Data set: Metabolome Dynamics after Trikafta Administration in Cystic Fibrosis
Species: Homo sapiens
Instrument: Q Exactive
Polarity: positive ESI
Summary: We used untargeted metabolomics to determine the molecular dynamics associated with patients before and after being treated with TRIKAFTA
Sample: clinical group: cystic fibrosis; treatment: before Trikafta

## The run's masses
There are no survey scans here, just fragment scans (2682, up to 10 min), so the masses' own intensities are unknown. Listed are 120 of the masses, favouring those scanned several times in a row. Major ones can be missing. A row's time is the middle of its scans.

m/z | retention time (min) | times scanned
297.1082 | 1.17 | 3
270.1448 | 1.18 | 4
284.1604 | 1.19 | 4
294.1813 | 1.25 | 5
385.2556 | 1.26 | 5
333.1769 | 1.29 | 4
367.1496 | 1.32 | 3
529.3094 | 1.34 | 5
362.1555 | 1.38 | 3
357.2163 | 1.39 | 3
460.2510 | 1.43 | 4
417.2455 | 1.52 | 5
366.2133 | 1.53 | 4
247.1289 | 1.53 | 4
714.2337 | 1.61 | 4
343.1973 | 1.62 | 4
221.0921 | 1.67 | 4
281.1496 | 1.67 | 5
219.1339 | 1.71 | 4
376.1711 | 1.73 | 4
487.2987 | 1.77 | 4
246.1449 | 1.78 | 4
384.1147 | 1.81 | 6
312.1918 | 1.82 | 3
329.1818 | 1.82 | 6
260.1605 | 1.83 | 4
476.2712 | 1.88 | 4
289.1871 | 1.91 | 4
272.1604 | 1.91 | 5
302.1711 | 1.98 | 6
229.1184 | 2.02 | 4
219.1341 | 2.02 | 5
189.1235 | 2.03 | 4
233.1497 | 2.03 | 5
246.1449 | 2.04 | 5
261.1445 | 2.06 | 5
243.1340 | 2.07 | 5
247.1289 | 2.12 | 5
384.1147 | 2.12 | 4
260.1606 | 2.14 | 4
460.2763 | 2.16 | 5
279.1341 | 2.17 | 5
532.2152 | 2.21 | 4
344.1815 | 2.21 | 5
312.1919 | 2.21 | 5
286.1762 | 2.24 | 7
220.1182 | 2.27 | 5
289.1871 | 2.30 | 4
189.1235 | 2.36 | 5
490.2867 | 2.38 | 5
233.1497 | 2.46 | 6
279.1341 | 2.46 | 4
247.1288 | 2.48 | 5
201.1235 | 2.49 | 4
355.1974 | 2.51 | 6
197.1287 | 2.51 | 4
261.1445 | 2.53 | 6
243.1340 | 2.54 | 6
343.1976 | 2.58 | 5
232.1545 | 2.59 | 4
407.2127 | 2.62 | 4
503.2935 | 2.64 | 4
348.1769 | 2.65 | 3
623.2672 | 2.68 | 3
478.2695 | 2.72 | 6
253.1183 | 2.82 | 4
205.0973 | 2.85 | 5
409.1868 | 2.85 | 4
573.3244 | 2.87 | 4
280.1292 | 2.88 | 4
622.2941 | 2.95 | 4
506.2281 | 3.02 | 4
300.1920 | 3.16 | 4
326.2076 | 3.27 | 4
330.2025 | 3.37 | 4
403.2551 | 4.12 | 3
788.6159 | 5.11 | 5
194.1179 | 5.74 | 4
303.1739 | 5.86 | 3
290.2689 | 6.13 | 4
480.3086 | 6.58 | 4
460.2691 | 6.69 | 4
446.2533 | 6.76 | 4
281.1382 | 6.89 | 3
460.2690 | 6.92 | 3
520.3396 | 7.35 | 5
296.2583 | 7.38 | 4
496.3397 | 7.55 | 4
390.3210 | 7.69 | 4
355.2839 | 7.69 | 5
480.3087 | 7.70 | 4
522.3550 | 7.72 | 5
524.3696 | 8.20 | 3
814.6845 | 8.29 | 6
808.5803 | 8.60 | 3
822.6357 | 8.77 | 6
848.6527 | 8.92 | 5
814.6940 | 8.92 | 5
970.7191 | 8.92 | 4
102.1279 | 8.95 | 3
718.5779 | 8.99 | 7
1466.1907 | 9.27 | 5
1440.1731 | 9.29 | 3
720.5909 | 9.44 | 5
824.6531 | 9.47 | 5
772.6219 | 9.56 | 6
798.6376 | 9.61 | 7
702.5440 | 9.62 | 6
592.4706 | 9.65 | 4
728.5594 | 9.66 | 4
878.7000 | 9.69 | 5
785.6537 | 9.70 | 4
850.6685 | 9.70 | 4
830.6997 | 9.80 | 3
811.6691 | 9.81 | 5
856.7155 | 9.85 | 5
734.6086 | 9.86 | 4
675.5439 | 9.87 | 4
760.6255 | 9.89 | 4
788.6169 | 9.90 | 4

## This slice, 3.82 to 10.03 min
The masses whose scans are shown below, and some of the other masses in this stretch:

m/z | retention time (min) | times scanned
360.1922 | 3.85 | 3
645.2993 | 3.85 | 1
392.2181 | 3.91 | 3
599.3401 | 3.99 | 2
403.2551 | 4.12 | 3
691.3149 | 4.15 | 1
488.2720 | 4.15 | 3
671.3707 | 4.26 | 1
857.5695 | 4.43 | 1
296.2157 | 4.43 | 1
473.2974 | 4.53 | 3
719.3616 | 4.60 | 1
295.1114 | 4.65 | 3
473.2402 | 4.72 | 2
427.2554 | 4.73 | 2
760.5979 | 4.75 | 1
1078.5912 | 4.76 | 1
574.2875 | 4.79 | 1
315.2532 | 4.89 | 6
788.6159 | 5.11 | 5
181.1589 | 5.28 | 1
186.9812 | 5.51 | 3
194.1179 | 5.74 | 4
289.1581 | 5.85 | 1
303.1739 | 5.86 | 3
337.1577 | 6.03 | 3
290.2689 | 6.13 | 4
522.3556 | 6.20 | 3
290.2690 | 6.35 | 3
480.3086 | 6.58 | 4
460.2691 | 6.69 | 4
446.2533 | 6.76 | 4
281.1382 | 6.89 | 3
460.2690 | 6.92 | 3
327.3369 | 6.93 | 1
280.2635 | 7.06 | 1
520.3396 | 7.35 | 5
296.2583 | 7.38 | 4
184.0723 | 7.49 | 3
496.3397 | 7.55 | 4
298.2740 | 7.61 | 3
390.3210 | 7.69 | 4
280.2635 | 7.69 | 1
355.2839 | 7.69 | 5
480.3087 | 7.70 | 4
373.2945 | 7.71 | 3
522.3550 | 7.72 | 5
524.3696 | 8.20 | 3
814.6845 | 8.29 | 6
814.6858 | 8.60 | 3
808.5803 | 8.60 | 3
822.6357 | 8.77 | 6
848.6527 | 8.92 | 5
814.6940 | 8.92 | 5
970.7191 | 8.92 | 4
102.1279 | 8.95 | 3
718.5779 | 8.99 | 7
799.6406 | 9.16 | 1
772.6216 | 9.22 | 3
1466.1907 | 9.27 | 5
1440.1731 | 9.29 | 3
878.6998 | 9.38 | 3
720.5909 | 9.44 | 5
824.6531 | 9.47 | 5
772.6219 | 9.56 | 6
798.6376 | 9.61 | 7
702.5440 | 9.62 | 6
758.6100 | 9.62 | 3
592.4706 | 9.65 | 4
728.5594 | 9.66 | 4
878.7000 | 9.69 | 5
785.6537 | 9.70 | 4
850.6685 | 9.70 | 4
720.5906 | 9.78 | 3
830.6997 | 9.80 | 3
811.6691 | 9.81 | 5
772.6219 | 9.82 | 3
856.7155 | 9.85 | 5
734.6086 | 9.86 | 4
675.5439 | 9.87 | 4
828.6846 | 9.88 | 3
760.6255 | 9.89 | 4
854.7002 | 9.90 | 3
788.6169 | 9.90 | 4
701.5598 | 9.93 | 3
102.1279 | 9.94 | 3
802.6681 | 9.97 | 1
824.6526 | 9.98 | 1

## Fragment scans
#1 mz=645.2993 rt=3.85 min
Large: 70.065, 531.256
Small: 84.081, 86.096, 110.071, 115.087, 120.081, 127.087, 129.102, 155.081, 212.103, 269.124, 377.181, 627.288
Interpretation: Fragments with one fitting formula: 155.081 C7H11N2O2+, 129.102 C6H13N2O+, 127.087 C6H11N2O+, 86.096 C5H12N+, 84.081 C5H10N+, 70.065 C4H8N+. Often a marker: 70.065 (proline immonium); isomers are possible. Tentative formulas, best first: C28H45N4O13+ 0.13.

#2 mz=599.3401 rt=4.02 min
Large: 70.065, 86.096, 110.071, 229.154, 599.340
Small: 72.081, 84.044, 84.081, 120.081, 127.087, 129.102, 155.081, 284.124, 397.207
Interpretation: Ion formula probably C27H47N6O9+. Estimated probability 0.71.
Annotated peaks:
70.065 C4H8N+
72.081 C4H10N+
84.044 C4H6NO+
84.081 C5H10N+
86.096 C5H12N+
110.071 C5H8N3+
120.081 C8H10N+
127.087 C6H11N2O+
129.102 C6H13N2O+
155.081 C7H11N2O2+
229.154 C11H21N2O3+
284.124 C12H18N3O5+
397.207 C18H29N4O6+
599.340 precursor

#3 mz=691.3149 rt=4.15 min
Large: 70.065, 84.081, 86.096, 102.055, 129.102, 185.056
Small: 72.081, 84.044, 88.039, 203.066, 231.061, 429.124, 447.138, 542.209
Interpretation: Fragments with one fitting formula: 102.055 C4H8NO2+, 88.039 C3H6NO2+, 86.096 C5H12N+, 84.081 C5H10N+, 84.044 C4H6NO+, 72.081 C4H10N+, 70.065 C4H8N+. Often a marker: 84.081 (lysine or pipecolate immonium), 84.044 (glutamate or glutamine fragment), 70.065 (proline immonium); isomers are possible.

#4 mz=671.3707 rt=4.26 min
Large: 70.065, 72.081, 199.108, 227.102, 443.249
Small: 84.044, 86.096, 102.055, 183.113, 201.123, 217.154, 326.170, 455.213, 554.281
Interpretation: Ion formula probably C29H51N8O10+. Estimated probability 0.56.
Annotated peaks:
70.065 C4H8N+
72.081 C4H10N+
86.096 C5H12N+
102.055 C4H8NO2+
199.108 C9H15N2O3+
201.123 C9H17N2O3+
227.102 C10H15N2O4+
326.170 C15H24N3O5+
443.249 C20H35N4O7+
554.281 C25H40N5O9+

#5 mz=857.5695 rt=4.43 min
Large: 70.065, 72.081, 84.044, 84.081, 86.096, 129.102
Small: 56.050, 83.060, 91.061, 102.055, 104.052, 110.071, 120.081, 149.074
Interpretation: Fragments with one fitting formula: 120.081 C8H10N+, 110.071 C5H8N3+, 102.055 C4H8NO2+, 86.096 C5H12N+, 84.081 C5H10N+, 84.044 C4H6NO+, 83.060 C4H7N2+, 72.081 C4H10N+, 70.065 C4H8N+, 56.050 C3H6N+. Often a marker: 86.096 (leucine or isoleucine immonium), 84.081 (lysine or pipecolate immonium), 84.044 (glutamate or glutamine fragment); isomers are possible.

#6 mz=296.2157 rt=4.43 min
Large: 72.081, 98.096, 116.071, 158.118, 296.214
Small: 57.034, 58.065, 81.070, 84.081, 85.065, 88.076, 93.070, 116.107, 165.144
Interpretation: Fragments with one fitting formula: 98.096 C6H12N+, 93.070 C7H9+, 88.076 C4H10NO+, 84.081 C5H10N+, 81.070 C6H9+, 72.081 C4H10N+, 58.065 C3H8N+, 57.034 C3H5O+. Often a marker: 84.081 (lysine or pipecolate immonium); isomers are possible.

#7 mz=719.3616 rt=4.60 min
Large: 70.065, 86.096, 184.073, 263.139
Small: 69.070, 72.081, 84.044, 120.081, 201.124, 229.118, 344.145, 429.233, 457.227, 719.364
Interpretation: Fragments with one fitting formula: 120.081 C8H10N+, 86.096 C5H12N+, 84.044 C4H6NO+, 70.065 C4H8N+, 69.070 C5H9+. Often a marker: 70.065 (proline immonium); isomers are possible.

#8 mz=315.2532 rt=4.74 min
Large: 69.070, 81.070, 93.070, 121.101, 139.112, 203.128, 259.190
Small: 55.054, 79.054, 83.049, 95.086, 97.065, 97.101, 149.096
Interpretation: Putatively Dibutyl sebacate (C18H34O4, [M+H]+): CCCCOC(=O)CCCCCCCCC(=O)OCCCC.
Annotated peaks:
55.054 C4H7+
69.070 C5H9+
79.054 C6H7+
81.070 C6H9+
83.049 C5H7O+
93.070 C7H9+
95.086 C7H11+
97.065 C6H9O+
97.101 C7H13+
121.101 C9H13+
139.112 C9H15O+
149.096 C10H13O+
203.128 C10H19O4+
259.190 C14H27O4+ (piece *OC(=O)CCCCCCCCC(=O)OCCCC)

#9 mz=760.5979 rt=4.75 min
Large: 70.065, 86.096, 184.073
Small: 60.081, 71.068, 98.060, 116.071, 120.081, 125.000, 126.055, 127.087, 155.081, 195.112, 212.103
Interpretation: Fragments with one fitting formula: 126.055 C6H8NO2+, 120.081 C8H10N+, 116.071 C5H10NO2+, 98.060 C5H8NO+, 86.096 C5H12N+, 70.065 C4H8N+, 60.081 C3H10N+. Often a marker: 70.065 (proline immonium); isomers are possible.

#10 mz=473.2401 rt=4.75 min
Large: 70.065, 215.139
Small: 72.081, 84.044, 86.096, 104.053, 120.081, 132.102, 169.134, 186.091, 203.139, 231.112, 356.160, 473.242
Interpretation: The ion is C24H33N4O6+. Estimated probability 0.96.
Annotated peaks:
70.065 C4H8N+
72.081 C4H10N+
84.044 C4H6NO+
86.096 C5H12N+
120.081 C8H10N+
215.139 C10H19N2O3+
231.112 C13H15N2O2+
473.242 precursor

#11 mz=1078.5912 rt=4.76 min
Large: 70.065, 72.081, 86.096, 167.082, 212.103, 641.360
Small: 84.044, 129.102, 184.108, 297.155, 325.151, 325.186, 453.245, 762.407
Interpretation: Likely formula C48H79N13O15 ([M+H]+, ion C48H80N13O15+). Estimated probability 0.84.
Annotated peaks:
70.065 C4H8N+
72.081 C4H10N+
84.044 C4H6NO+
86.096 C5H12N+
129.102 C6H13N2O+
167.082 C8H11N2O2+
184.108 C8H14N3O2+
212.103 C9H14N3O3+

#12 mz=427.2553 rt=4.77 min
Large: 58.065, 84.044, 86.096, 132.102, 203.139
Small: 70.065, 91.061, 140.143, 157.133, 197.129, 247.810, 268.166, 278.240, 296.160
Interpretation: Likely formula C20H34N4O6 ([M+H]+, ion C20H35N4O6+). Estimated probability 0.90. Likely class: Polypeptides.
Annotated peaks:
58.065 C3H8N+
70.065 C4H8N+
84.044 C4H6NO+
86.096 C5H12N+
132.102 C6H14NO2+
140.143 C9H18N+
157.133 C8H17N2O+
197.129 C10H17N2O2+
203.139 C9H19N2O3+
268.166 C13H22N3O3+
296.160 C14H22N3O4+

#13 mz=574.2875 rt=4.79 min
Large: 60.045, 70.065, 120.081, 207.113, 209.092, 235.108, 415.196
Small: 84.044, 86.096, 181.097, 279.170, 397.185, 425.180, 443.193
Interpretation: Ion formula probably C28H40N5O8+. Estimated probability 0.75.
Annotated peaks:
60.045 C2H6NO+
70.065 C4H8N+
84.044 C4H6NO+
86.096 C5H12N+
120.081 C8H10N+
181.097 C9H13N2O2+
207.113 C11H15N2O2+
209.092 C10H13N2O3+
235.108 C12H15N2O3+
279.170 C15H23N2O3+
415.196 C21H27N4O5+
425.180 C22H25N4O5+
443.193 C22H27N4O6+
Candidates for C28H36N4O8 [M+NH4]+, with the chance of each:
CC(C)CC(NC(=O)C(Cc1ccccc1)NC(=O)CC(NC(=O)C(N)Cc1ccc(O)cc1)C(=O)O)C(=O)O (14%)
other (86%)

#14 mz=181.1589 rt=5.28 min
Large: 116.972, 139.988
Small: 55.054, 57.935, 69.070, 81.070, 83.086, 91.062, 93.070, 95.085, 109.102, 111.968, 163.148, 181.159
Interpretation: The ion is C12H21O+. Some main peaks are unassigned, so the spectrum may be mixed.

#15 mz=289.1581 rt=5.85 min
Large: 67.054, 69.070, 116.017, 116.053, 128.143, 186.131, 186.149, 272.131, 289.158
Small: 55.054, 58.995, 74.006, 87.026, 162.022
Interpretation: [M+H]+ of C13H24N2O3S; a weak lead is 2-[(2-heptyl-1,3-thiazolidine-4-carbonyl)amino]acetic acid, CCCCCCCC1NC(C(=O)NCC(=O)O)CS1 or something close to it. Estimated probability 0.62. Likely class: Carboxylic acids and derivatives.
Annotated peaks:
55.054 C4H7+
58.995 C2H3S+
67.054 C5H7+
69.070 C5H9+
74.006 C2H4NS+
87.026 C4H7S+
116.017 C4H6NOS+
116.053 C5H10NS+
128.143 C8H18N+
162.022 C5H8NO3S+
186.131 C10H20NS+
186.149 C10H20NO2+
272.131 C13H22NO3S+
289.158 precursor

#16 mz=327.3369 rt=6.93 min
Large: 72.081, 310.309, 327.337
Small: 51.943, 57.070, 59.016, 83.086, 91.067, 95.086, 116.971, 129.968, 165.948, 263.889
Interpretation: [M+H]+ of C20H42N2O; probably palmitoylputrescine, CCCCCCCCCCCCCCCC(=O)NCCCCN or a near isomer. Estimated probability 0.71.
Annotated peaks:
57.070 C4H9+
72.081 C4H10N+
83.086 C6H11+
95.086 C7H11+
310.309 C20H40NO+
327.337 precursor

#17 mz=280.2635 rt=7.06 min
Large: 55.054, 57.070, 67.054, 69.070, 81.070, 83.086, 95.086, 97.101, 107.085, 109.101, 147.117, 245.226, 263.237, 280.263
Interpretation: Tentatively the lipid FA 18:2 amide (C18H33NO, [M+H]+). Estimated probability 0.66.
Annotated peaks:
55.054 C4H7+
57.070 C4H9+
67.054 C5H7+
69.070 C5H9+
81.070 C6H9+
83.086 C6H11+
95.086 C7H11+
97.101 C7H13+
107.085 C8H11+
109.101 C8H13+
147.117 C11H15+
245.226 C18H29+
263.237 C18H31O+
280.263 precursor

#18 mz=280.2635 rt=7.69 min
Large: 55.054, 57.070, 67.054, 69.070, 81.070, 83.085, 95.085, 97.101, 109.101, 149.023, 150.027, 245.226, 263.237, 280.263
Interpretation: Tentatively the lipid FA 18:2 amide (C18H33NO, [M+H]+). Estimated probability 0.53.
Annotated peaks:
55.054 C4H7+
57.070 C4H9+
67.054 C5H7+
69.070 C5H9+
81.070 C6H9+
83.085 C6H11+
95.085 C7H11+
97.101 C7H13+
109.101 C8H13+
245.226 C18H29+
263.237 C18H31O+
280.263 precursor

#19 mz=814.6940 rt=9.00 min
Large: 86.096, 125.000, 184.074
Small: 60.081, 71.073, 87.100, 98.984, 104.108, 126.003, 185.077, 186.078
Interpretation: Fragments with one fitting formula: 86.096 C5H12N+, 60.081 C3H10N+.

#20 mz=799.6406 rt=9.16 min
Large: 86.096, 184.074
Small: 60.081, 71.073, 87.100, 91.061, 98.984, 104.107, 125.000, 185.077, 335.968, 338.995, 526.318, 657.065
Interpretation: [M+H]+ of PC O-38:3, C46H88NO7P. The selected precursor is its M+1 isotope peak. Estimated probability 0.90.

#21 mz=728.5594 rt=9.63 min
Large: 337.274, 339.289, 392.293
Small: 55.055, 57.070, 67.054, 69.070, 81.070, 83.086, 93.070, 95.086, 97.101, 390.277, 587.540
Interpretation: Likely formula C41H78NO7P ([M+H]+, ion C41H79NO7P+). Estimated probability 0.98. Likely class: Glycerophospholipids.
Annotated peaks:
55.055 C4H7+
57.070 C4H9+
67.054 C5H7+
69.070 C5H9+
81.070 C6H9+
83.086 C6H11+
93.070 C7H9+
95.086 C7H11+
97.101 C7H13+
337.274 C21H37O3+
339.289 C21H39O3+
587.540 C39H71O3+

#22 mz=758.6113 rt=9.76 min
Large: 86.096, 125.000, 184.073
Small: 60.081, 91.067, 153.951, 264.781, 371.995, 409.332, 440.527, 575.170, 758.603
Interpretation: Fragments with one fitting formula: 86.096 C5H12N+, 60.081 C3H10N+.

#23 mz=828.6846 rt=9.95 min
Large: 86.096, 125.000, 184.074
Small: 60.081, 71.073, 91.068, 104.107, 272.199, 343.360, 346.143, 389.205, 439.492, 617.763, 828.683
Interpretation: ether phosphatidylcholine; PC O-40:2; C48H94NO7P; [M+H]+.
Annotated peaks:
60.081 C3H10N+
86.096 C5H12N+
104.107 C5H14NO+
125.000 C2H6O4P+
184.074 C5H15NO4P+
828.683 precursor

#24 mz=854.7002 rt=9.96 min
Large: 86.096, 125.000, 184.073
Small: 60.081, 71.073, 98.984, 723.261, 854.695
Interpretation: Lipid: PC O-42:3 (C50H96NO7P, [M+H]+). Sum composition; the individual chains are not resolved.
Annotated peaks:
60.081 C3H10N+
86.096 C5H12N+
98.984 H4O4P+
125.000 C2H6O4P+
184.073 C5H15NO4P+
854.695 precursor

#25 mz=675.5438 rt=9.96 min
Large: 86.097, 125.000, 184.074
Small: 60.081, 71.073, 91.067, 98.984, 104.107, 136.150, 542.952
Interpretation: Lipid: SM 32:1;O2 (C37H75N2O6P, [M+H]+).
Annotated peaks:
60.081 C3H10N+
86.097 C5H12N+
125.000 C2H6O4P+
184.074 C5H15NO4P+

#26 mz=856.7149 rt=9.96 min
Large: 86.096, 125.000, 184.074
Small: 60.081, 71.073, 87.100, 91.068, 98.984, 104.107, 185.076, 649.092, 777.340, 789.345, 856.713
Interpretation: ether phosphatidylcholine; PC O-42:2; C50H98NO7P; [M+H]+. Sum composition; the individual chains are not resolved.
Annotated peaks:
60.081 C3H10N+
86.096 C5H12N+
125.000 C2H6O4P+
184.074 C5H15NO4P+
856.713 precursor

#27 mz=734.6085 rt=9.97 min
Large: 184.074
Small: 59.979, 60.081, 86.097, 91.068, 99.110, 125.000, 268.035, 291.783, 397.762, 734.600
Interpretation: [M+H]+ of PC O-33:0, C41H84NO7P (rule-based lipid annotation). Sum composition; the individual chains are not resolved.
Annotated peaks:
86.097 C5H12N+
125.000 C2H6O4P+
184.074 C5H15NO4P+
734.600 precursor

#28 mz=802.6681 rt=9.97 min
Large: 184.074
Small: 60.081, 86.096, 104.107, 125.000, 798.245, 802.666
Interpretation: Level 3: PC O-38:1 | C46H92NO7P | [M+H]+. Only the total of carbons and double bonds is known.
Annotated peaks:
60.081 C3H10N+
86.096 C5H12N+
125.000 C2H6O4P+
184.074 C5H15NO4P+
802.666 precursor

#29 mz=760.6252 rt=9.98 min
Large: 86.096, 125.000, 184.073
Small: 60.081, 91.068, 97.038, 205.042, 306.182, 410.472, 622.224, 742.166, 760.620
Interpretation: [M+H]+ of PC O-35:1, C43H86NO7P (rule-based lipid annotation).
Annotated peaks:
60.081 C3H10N+
86.096 C5H12N+
125.000 C2H6O4P+
184.073 C5H15NO4P+
410.472 C28H60N+
760.620 precursor

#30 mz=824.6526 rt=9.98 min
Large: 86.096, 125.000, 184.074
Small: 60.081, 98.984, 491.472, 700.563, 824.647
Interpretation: Appears at about the same time as scan 28, and the two masses fit one molecule, C46H92NO7P, as [M+H]+ there and [M+Na]+ here. From this scan alone: [M+H]+ of PC O-40:4, C48H90NO7P (rule-based lipid annotation). Sum composition; the individual chains are not resolved.
Annotated peaks:
60.081 C3H10N+
86.096 C5H12N+
98.984 H4O4P+
125.000 C2H6O4P+
184.074 C5H15NO4P+
700.563 C40H79NO6P+
824.647 precursor

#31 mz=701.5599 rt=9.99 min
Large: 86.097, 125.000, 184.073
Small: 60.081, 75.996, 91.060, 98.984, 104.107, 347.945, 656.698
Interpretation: [M+H]+ of SM 34:2;O2, C39H77N2O6P (rule-based lipid annotation).
Annotated peaks:
60.081 C3H10N+
86.097 C5H12N+
98.984 H4O4P+
104.107 C5H14NO+
125.000 C2H6O4P+
184.073 C5H15NO4P+

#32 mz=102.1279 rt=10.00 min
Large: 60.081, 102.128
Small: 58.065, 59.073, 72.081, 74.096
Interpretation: The ion is C6H16N+. Estimated probability 1.00. Likely class: Organonitrogen compounds.
Annotated peaks:
58.065 C3H8N+
60.081 C3H10N+
72.081 C4H10N+
74.096 C4H12N+
102.128 precursor

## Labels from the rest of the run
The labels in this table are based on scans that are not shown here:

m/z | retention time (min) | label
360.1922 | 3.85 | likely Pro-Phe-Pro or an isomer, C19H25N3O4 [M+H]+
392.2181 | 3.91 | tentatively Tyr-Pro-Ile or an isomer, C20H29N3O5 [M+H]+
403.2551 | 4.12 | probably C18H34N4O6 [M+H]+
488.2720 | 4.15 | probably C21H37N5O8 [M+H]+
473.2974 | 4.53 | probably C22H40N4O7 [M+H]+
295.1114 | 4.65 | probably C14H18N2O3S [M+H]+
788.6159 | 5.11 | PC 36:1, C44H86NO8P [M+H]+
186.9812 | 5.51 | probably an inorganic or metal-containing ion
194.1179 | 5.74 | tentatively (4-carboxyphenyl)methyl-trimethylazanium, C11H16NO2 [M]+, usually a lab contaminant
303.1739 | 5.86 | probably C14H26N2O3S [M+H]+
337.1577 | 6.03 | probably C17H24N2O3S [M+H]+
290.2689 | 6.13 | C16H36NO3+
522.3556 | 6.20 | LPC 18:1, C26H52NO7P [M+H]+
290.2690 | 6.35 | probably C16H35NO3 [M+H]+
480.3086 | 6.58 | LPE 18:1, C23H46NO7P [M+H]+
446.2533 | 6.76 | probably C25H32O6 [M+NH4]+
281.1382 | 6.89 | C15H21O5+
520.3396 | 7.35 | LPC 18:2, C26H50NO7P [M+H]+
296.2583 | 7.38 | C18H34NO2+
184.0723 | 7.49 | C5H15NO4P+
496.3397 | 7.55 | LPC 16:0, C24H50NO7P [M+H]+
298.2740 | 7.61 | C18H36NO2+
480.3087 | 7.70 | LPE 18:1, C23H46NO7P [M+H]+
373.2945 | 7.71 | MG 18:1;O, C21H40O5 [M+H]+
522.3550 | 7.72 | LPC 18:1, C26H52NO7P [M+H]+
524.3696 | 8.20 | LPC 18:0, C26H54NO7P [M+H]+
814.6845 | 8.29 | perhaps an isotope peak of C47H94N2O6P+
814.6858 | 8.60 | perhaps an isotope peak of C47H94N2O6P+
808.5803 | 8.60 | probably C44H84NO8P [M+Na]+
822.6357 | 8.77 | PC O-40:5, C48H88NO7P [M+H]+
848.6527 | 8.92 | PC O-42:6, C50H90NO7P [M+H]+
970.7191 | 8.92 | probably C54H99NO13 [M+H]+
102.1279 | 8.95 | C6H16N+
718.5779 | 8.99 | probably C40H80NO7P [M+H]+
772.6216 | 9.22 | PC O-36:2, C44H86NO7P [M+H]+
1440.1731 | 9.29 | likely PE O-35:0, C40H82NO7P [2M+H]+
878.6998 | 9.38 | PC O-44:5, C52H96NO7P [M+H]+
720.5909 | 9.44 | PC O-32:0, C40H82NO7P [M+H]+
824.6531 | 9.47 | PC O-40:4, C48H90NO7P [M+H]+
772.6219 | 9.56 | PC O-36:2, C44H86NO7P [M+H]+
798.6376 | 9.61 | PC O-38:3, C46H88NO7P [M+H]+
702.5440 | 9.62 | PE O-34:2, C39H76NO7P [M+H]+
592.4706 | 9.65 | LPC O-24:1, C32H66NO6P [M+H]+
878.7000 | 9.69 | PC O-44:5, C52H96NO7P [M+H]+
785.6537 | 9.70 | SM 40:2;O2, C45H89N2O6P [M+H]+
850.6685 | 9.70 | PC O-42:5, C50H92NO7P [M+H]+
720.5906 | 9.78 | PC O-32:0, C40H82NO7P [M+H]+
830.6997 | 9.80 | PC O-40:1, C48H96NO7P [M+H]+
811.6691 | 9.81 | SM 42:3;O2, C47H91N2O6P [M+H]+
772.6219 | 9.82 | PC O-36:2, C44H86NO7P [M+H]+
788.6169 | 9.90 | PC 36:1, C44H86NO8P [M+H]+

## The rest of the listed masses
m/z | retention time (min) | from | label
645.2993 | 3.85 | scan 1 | no label
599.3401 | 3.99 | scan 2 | tentatively C27H47N6O9+
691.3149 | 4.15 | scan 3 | no label
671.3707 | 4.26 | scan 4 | tentatively C29H51N8O10+
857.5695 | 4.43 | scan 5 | no label
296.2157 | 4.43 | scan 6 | no label
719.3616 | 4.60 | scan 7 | no label
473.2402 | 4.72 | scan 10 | C24H33N4O6+
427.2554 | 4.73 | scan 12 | probably C20H34N4O6 [M+H]+
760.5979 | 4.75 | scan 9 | no label
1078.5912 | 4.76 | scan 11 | probably C48H79N13O15 [M+H]+
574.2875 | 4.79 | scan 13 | tentatively C28H40N5O8+
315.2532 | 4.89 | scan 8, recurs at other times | putatively Dibutyl sebacate, C18H34O4 [M+H]+, usually a lab contaminant (perhaps background, or a peak's tail)
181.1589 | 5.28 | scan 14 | probably C12H21O+ (the spectrum may be mixed)
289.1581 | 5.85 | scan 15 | tentatively 2-[(2-heptyl-1,3-thiazolidine-4-carbonyl)amino]acetic acid or an isomer, C13H24N2O3S [M+H]+
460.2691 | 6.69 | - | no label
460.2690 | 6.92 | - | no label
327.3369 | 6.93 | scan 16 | likely palmitoylputrescine or an isomer, C20H42N2O [M+H]+
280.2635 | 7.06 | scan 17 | tentatively FA 18:2 amide, C18H33NO [M+H]+
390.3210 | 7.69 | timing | probably [M+NH4]+ of the molecule that gives 373.2945 (MG 18:1;O)
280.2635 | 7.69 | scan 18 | tentatively FA 18:2 amide, C18H33NO [M+H]+
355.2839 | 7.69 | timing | probably [M+H-H2O]+ of the molecule that gives 373.2945 (MG 18:1;O)
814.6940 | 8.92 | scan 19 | no label
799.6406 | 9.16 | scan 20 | perhaps an isotope peak of C46H89NO7P+
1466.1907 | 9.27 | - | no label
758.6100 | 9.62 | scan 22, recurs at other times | no label (perhaps background, or a peak's tail)
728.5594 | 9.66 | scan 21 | probably C41H78NO7P [M+H]+
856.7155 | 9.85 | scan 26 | PC O-42:2, C50H98NO7P [M+H]+
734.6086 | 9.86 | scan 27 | PC O-33:0, C41H84NO7P [M+H]+
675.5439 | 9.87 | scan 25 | SM 32:1;O2, C37H75N2O6P [M+H]+
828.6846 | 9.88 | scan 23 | PC O-40:2, C48H94NO7P [M+H]+
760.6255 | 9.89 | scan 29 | PC O-35:1, C43H86NO7P [M+H]+
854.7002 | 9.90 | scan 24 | PC O-42:3, C50H96NO7P [M+H]+
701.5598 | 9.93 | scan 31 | SM 34:2;O2, C39H77N2O6P [M+H]+
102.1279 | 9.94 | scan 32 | C6H16N+
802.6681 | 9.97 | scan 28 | PC O-38:1, C46H92NO7P [M+H]+
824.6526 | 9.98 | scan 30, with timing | PC O-40:4, C48H90NO7P [M+H]+, though it may just be [M+Na]+ of the molecule that gives 802.6681 (PC O-38:1)

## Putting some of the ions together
- At 7.71 min, 3 masses probably come from one molecule, MG 18:1;O (C21H40O5): 373.2945 [M+H]+, 390.3210 [M+NH4]+ and 355.2839 [M+H-H2O]+.